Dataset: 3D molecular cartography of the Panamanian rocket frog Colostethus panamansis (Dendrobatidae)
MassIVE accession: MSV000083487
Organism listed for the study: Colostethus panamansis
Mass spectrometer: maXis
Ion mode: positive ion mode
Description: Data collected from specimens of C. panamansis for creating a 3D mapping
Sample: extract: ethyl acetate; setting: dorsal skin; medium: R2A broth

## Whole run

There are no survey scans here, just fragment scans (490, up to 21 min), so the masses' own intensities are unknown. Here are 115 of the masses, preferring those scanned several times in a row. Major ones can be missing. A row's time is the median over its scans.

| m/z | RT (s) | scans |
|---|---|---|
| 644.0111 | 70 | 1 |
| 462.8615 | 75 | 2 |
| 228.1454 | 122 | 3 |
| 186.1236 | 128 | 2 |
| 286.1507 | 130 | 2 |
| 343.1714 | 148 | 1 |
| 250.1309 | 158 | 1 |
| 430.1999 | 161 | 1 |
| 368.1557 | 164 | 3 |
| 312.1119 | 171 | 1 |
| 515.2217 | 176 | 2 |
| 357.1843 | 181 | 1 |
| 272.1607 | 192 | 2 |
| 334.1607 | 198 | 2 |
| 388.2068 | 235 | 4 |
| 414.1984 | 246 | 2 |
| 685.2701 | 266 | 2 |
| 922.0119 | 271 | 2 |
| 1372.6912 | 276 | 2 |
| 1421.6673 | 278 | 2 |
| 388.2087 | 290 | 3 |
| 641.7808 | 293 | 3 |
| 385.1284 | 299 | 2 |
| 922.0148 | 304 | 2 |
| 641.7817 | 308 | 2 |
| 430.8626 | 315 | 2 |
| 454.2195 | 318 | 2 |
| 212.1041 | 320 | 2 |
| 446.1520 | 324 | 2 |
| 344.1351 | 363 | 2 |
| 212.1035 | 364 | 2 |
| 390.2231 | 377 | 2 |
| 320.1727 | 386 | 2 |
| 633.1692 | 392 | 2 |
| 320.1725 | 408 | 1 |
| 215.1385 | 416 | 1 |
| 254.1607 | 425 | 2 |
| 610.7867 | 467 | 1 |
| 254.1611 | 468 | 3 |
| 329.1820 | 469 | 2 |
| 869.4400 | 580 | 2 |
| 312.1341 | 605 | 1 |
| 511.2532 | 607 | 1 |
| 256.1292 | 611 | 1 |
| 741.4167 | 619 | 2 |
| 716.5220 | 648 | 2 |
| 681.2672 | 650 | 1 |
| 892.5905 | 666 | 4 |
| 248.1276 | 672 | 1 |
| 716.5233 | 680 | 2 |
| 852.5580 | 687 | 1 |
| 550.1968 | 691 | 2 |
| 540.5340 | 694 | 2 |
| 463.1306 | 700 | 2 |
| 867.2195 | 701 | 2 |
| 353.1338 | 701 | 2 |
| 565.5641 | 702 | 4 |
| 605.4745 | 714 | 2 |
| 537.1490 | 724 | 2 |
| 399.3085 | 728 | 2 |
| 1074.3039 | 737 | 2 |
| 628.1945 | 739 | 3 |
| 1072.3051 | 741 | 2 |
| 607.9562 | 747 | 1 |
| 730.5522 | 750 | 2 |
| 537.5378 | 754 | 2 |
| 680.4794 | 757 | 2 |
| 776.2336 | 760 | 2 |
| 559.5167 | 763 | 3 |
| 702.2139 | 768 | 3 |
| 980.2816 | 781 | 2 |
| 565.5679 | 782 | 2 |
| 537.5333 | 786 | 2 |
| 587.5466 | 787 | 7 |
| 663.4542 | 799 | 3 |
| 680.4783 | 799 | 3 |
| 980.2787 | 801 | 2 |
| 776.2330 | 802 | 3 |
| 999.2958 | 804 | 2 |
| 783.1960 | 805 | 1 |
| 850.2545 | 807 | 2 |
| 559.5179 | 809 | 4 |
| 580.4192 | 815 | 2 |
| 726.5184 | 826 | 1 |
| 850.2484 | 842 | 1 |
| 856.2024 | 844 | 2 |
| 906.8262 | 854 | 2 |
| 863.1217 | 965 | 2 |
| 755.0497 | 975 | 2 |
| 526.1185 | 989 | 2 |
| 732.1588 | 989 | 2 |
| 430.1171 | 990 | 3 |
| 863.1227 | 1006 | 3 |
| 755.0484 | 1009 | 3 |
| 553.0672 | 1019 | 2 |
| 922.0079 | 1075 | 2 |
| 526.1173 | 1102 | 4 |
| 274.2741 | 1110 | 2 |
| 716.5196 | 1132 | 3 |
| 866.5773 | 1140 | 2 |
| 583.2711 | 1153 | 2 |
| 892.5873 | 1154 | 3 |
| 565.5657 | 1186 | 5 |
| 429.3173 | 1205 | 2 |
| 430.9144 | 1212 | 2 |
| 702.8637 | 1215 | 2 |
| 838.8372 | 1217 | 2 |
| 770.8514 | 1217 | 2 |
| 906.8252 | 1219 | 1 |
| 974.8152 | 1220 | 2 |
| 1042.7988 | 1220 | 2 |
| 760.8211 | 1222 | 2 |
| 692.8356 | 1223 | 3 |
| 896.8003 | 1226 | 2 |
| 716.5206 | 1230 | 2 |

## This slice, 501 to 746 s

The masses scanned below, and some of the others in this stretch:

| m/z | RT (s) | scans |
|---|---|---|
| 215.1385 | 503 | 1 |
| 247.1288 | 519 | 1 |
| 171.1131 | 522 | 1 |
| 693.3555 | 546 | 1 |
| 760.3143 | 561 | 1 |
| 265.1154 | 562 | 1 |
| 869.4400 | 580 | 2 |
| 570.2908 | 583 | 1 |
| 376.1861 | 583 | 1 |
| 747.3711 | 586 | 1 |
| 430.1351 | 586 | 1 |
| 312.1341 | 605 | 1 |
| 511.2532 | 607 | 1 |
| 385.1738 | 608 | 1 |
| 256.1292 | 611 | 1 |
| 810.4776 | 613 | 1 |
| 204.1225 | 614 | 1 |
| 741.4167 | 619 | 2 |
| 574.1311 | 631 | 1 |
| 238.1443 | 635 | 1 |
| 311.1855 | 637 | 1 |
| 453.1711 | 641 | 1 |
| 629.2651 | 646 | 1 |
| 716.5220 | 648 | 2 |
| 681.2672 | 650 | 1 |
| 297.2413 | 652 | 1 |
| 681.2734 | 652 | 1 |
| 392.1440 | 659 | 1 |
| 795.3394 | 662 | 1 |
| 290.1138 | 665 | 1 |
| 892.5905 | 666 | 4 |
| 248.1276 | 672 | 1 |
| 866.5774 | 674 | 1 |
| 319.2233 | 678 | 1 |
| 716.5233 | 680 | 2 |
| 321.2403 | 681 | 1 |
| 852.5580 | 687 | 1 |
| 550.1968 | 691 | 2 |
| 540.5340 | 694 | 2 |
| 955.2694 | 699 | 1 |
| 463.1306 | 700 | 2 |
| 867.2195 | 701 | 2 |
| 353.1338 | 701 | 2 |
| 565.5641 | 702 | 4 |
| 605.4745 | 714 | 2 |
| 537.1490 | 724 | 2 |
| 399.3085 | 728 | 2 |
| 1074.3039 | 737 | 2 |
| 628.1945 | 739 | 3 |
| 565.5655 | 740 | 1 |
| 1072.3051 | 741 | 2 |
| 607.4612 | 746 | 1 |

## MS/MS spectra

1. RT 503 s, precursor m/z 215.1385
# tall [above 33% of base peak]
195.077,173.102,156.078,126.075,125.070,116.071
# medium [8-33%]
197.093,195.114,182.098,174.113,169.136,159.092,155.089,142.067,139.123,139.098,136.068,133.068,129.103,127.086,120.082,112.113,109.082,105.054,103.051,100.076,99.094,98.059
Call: Low-mass fragments fit 169.136 C9H17N2O+, 116.071 C5H10NO2+, 112.113 C7H14N+, 105.054 C4H9O3+.

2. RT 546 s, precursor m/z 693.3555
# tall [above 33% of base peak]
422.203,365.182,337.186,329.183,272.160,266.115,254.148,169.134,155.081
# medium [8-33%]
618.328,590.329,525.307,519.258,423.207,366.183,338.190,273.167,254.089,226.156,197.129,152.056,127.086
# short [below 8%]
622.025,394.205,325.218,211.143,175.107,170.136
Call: Likely formula C31H48N8O10 ([M+H]+, ion C31H49N8O10+). Confidence 0.75.
Fragment ions:
127.086 = C6H11N2O+
155.081 = C7H11N2O2+
169.134 = C9H17N2O+
197.129 = C10H17N2O2+
226.156 = C11H20N3O2+
590.329 = C28H44N7O7+
618.328 = C29H44N7O8+ loss of C2H5NO2

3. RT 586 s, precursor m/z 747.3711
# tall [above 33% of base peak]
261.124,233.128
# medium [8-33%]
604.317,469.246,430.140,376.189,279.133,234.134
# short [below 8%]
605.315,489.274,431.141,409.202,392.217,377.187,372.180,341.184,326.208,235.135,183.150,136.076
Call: Likely formula C39H50N6O9 ([M+H]+, ion C39H51N6O9+). Confidence 0.92. Likely class: Polypeptides.
Fragment ions:
136.076 = C8H10NO+
183.150 = C10H19N2O+
233.128 = C13H17N2O2+
261.124 = C14H17N2O3+

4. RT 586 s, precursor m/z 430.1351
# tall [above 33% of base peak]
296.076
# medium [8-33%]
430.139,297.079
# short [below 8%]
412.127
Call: Likely O=c1[nH]c(=O)c2nc(-c3c[nH]c4ccccc34)c(=O)n(CC(O)C(O)C(O)CO)c2[nH]1 (C19H19N5O7, [M+H]+). Confidence 0.71. Likely class: Pteridines and derivatives.
Fragment ions:
412.127 = C19H18N5O6+ loss of H2O
430.139 = C19H20N5O7+ (precursor)
Structure candidates for C19H19N5O7 [M+H]+, most likely first:
O=c1[nH]c(=O)c2nc(-c3c[nH]c4ccccc34)c(=O)n(CC(O)C(O)C(O)CO)c2[nH]1 (71%)
other (29%)

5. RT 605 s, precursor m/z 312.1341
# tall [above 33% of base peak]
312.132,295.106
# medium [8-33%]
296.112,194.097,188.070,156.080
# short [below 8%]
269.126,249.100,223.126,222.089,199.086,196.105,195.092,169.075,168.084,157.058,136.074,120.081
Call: Tentative composition C17H18N3O3+. Confidence 0.85.
Fragment ions:
120.081 = C8H10N+
136.074 = C3H10N3O3+
156.080 = C11H10N+
169.075 = C11H9N2+
188.070 = C11H10NO2+
194.097 = C14H12N+
195.092 = C13H11N2+
199.086 = C12H11N2O+
222.089 = C10H12N3O3+ loss of C7H6
223.126 = C15H15N2+ loss of C2H3NO3
249.100 = C16H13N2O+ loss of CH5NO2
269.126 = C16H17N2O2+ loss of HNCO
295.106 = C17H15N2O3+ loss of NH3
312.132 = C17H18N3O3+ (precursor)

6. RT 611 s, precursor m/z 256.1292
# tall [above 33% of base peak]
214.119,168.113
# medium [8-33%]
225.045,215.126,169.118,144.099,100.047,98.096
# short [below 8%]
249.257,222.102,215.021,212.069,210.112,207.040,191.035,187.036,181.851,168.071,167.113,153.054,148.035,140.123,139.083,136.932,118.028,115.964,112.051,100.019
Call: Mass differences fit C2H2O to 214.119. Low-mass fragments fit 98.096 C6H12N+.

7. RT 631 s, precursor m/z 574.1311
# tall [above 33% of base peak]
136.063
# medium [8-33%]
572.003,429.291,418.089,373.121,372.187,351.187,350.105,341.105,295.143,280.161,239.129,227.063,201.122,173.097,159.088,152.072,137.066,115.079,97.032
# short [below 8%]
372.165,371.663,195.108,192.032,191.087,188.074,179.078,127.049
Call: Tentative composition C19H25N7O12P+. Confidence 0.57.
Fragment ions:
152.072 = C8H10NO2+
159.088 = C5H11N4O2+
179.078 = C4H11N4O4+
195.108 = C5H15N4O4+
Structure candidates for C19H24N7O12P [M+H]+, most likely first:
Nc1ncnc2c1ncn2C1OC(CO)C(OP(=O)(O)OCC2OC(n3ccc(=O)[nH]c3=O)C(O)C2O)C1O (20%)
Uridylyladenosine, Nc1ncnc2c1ncn2C1OC(COP(=O)(O)OC2C(CO)OC(n3ccc(=O)[nH]c3=O)C2O)C(O)C1O (8%)
other (72%)

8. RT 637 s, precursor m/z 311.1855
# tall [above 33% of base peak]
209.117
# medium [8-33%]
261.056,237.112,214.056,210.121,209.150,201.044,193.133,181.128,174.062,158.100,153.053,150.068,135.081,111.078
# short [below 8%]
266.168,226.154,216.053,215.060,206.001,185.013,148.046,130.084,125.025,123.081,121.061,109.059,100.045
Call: Unassigned.

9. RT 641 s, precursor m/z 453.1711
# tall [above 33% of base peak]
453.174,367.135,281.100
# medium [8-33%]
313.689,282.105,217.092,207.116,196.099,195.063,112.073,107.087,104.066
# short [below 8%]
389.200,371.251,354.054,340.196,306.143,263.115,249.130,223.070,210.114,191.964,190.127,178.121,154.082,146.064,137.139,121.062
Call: Formula candidates: C22H30KN4O2S+ 0.59. The first would be C22H30N4O2S as [M+K]+. Under C22H30KN4O2S+: fragment formulas: 389.200 C20H29N4O2S+, 263.115 C12H20KN2O2+, 195.063 C6H12KN4O+, 191.964 C5H3KN3OS+, 190.127 C9H20NOS+, 146.064 C6H12NOS+, 107.087 C8H11+.

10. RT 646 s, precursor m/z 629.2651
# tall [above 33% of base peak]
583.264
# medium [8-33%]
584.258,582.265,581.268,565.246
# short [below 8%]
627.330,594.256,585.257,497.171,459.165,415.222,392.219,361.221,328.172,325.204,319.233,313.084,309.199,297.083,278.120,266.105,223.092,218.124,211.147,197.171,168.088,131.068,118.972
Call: Mass differences fit CH2O2 to 583.264, CH2O2 + H2O to 565.246.

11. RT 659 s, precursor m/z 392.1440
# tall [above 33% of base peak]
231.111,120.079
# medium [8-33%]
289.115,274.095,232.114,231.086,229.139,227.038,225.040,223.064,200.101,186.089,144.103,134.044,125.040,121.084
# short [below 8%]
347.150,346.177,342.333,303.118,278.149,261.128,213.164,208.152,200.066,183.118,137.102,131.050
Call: Formula candidates: C18H22N3O7+ 0.17.

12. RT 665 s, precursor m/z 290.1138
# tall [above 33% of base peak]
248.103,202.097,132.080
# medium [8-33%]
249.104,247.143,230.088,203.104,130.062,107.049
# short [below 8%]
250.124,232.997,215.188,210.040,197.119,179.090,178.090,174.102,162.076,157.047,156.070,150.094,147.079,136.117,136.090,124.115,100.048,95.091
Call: Tentative composition C14H16N3O4+. Confidence 0.57.
Fragment ions:
107.049 = C7H7O+
132.080 = C9H10N+
162.076 = C6H12NO4+
174.102 = C10H12N3+
202.097 = C11H12N3O+ loss of C3H4O3
248.103 = C12H14N3O3+ loss of C2H2O

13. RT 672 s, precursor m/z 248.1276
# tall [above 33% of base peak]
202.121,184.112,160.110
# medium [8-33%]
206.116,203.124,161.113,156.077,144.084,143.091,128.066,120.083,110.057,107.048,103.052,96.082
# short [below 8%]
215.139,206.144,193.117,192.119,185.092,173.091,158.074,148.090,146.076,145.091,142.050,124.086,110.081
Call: Likely formula C14H17NO3 ([M+H]+, ion C14H18NO3+). Confidence 0.93. Likely class: Carboxylic acids and derivatives.
Fragment ions:
96.082 = C6H10N+
107.048 = C7H7O+
142.050 = C6H8NO3+
160.110 = C11H14N+ loss of C3H4O3
184.112 = C13H14N+ loss of CH2O2 + H2O
202.121 = C13H16NO+ loss of CH2O2
206.116 = C12H16NO2+ loss of C2H2O
Structure candidates for C14H17NO3 [M+H]+, most likely first:
2-(4-oxopent-2-en-2-ylamino)-3-phenylpropanoic acid, CC(=O)C=C(C)NC(Cc1ccccc1)C(=O)O (45%)
other (55%)

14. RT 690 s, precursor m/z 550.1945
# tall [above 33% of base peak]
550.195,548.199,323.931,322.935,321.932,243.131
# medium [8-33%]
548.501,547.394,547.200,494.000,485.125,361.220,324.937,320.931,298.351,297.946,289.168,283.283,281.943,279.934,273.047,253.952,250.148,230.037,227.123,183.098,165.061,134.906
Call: No confident match or formula.

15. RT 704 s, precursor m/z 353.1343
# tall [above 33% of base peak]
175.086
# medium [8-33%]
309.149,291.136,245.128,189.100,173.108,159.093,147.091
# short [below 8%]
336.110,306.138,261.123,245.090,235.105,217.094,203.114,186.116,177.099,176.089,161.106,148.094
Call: Tentative composition C16H21N2O7+. Confidence 0.54.
Fragment ions:
147.091 = C9H11N2+
159.093 = C10H11N2+
161.106 = C10H13N2+
173.108 = C11H13N2+
175.086 = C10H11N2O+
189.100 = C11H13N2O+
245.128 = C14H17N2O2+
261.123 = C14H17N2O3+ loss of C2H4O4
291.136 = C15H19N2O4+ loss of CH2O3
336.110 = C16H18NO7+ loss of NH3
Structure candidates for C16H20N2O7 [M+H]+, most likely first:
Cc1cc2nc(C(=O)O)c(=O)n(CC(O)C(O)C(O)CO)c2cc1C (19%)
O=C(O)CCC(=O)OCC1Cc2nc3c(nc2CO1)CC(CO)OC3 (in silico) (4%)
O=C(O)CCC(=O)OCC1OCCc2nc3c(nc21)COC(CO)C3 (in silico) (3%)
other (74%)

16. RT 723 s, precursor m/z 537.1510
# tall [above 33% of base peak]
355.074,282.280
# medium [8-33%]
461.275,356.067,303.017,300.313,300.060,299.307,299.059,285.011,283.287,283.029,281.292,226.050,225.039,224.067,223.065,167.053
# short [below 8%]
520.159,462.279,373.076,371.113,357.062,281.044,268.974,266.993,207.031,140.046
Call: Likely siloxane background ion. This scan alone may not settle the call. Confidence 0.92.

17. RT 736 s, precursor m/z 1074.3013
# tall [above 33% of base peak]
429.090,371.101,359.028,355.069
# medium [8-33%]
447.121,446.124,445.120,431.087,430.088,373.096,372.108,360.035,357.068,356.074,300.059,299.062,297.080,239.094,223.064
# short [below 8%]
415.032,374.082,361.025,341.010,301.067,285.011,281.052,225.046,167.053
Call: Likely siloxane background ion. Confidence 0.95.

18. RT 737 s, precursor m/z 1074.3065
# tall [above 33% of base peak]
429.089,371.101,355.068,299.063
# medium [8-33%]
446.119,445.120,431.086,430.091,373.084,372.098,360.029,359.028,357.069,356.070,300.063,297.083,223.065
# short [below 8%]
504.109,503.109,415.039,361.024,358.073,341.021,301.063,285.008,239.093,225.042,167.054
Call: Likely siloxane background ion. Confidence 0.95.

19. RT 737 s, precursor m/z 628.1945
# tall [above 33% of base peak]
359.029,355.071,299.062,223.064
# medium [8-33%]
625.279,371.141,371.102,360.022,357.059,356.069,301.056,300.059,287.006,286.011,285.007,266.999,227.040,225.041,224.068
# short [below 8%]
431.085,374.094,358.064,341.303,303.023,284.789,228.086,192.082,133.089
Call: Likely siloxane background ion. Confidence 0.95.

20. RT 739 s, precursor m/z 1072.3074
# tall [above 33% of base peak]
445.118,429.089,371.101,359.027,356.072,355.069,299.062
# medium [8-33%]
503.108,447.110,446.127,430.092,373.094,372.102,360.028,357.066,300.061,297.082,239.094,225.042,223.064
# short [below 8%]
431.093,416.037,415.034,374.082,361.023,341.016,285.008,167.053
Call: Likely siloxane background ion. Confidence 0.95.

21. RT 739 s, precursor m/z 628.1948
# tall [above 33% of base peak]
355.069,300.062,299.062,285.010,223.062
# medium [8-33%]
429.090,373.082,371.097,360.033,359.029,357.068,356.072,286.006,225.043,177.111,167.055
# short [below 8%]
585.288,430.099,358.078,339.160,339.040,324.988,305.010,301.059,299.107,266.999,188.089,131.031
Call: Likely siloxane background ion. Confidence 0.94.

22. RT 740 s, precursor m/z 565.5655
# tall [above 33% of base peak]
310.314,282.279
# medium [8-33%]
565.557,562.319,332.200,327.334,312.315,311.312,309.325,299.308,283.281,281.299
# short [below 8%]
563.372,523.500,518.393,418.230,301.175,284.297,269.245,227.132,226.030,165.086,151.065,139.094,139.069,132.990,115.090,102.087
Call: Composition C36H73N2O2+; not identified further. This scan alone may not settle the call. Much of the strong signal is not assigned to this ion.

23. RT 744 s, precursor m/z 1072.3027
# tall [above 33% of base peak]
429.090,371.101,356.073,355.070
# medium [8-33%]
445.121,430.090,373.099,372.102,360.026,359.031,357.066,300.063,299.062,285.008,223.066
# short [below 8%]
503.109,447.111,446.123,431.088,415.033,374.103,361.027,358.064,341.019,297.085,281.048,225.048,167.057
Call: Likely siloxane background ion. Confidence 0.95.

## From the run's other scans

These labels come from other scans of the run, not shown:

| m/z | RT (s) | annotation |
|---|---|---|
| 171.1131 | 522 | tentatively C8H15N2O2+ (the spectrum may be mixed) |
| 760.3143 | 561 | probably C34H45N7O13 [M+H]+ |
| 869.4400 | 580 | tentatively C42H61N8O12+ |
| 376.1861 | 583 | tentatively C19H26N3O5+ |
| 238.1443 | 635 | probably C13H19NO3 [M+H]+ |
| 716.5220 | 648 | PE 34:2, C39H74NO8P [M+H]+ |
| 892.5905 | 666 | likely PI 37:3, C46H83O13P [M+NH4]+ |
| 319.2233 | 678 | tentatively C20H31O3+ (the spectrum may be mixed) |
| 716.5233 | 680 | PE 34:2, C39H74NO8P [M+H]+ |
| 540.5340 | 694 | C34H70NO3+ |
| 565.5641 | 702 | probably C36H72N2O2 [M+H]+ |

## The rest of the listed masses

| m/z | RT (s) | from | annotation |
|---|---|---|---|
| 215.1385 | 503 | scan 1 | not assigned |
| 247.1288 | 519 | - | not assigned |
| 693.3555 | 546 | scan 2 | probably C31H48N8O10 [M+H]+ |
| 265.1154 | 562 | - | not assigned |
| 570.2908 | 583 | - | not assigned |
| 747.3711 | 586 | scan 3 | probably C39H50N6O9 [M+H]+ |
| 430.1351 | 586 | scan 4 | likely O=c1[nH]c(=O)c2nc(-c3c[nH]c4ccccc34)c(=O)n(CC(O)C(O)C(O)CO)c2[nH]1, C19H19N5O7 [M+H]+ |
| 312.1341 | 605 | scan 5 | tentatively C17H18N3O3+ |
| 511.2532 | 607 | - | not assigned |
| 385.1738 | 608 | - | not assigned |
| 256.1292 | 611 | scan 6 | not assigned |
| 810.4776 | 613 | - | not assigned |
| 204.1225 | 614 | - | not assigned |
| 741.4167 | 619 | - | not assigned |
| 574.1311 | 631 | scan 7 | tentatively C19H25N7O12P+ |
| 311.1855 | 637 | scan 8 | not assigned |
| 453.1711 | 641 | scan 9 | not assigned |
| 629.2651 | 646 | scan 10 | not assigned |
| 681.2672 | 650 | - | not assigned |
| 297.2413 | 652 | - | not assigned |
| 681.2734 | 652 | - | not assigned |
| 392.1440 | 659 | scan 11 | not assigned |
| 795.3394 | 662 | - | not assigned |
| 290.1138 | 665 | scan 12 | tentatively C14H16N3O4+ |
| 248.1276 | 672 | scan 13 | probably C14H17NO3 [M+H]+ |
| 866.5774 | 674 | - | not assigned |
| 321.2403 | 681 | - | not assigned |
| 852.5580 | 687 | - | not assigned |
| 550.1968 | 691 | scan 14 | not assigned |
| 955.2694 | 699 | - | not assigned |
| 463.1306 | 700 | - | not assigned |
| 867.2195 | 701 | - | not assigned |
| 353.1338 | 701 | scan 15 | tentatively C16H21N2O7+ |
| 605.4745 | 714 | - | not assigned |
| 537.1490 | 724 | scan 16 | probably a siloxane background ion |
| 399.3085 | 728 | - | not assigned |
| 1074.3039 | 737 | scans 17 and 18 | probably a siloxane background ion |
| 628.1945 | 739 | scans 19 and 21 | probably a siloxane background ion |
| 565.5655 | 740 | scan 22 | probably C36H73N2O2+ (the spectrum may be mixed) |
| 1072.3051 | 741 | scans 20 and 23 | probably a siloxane background ion |
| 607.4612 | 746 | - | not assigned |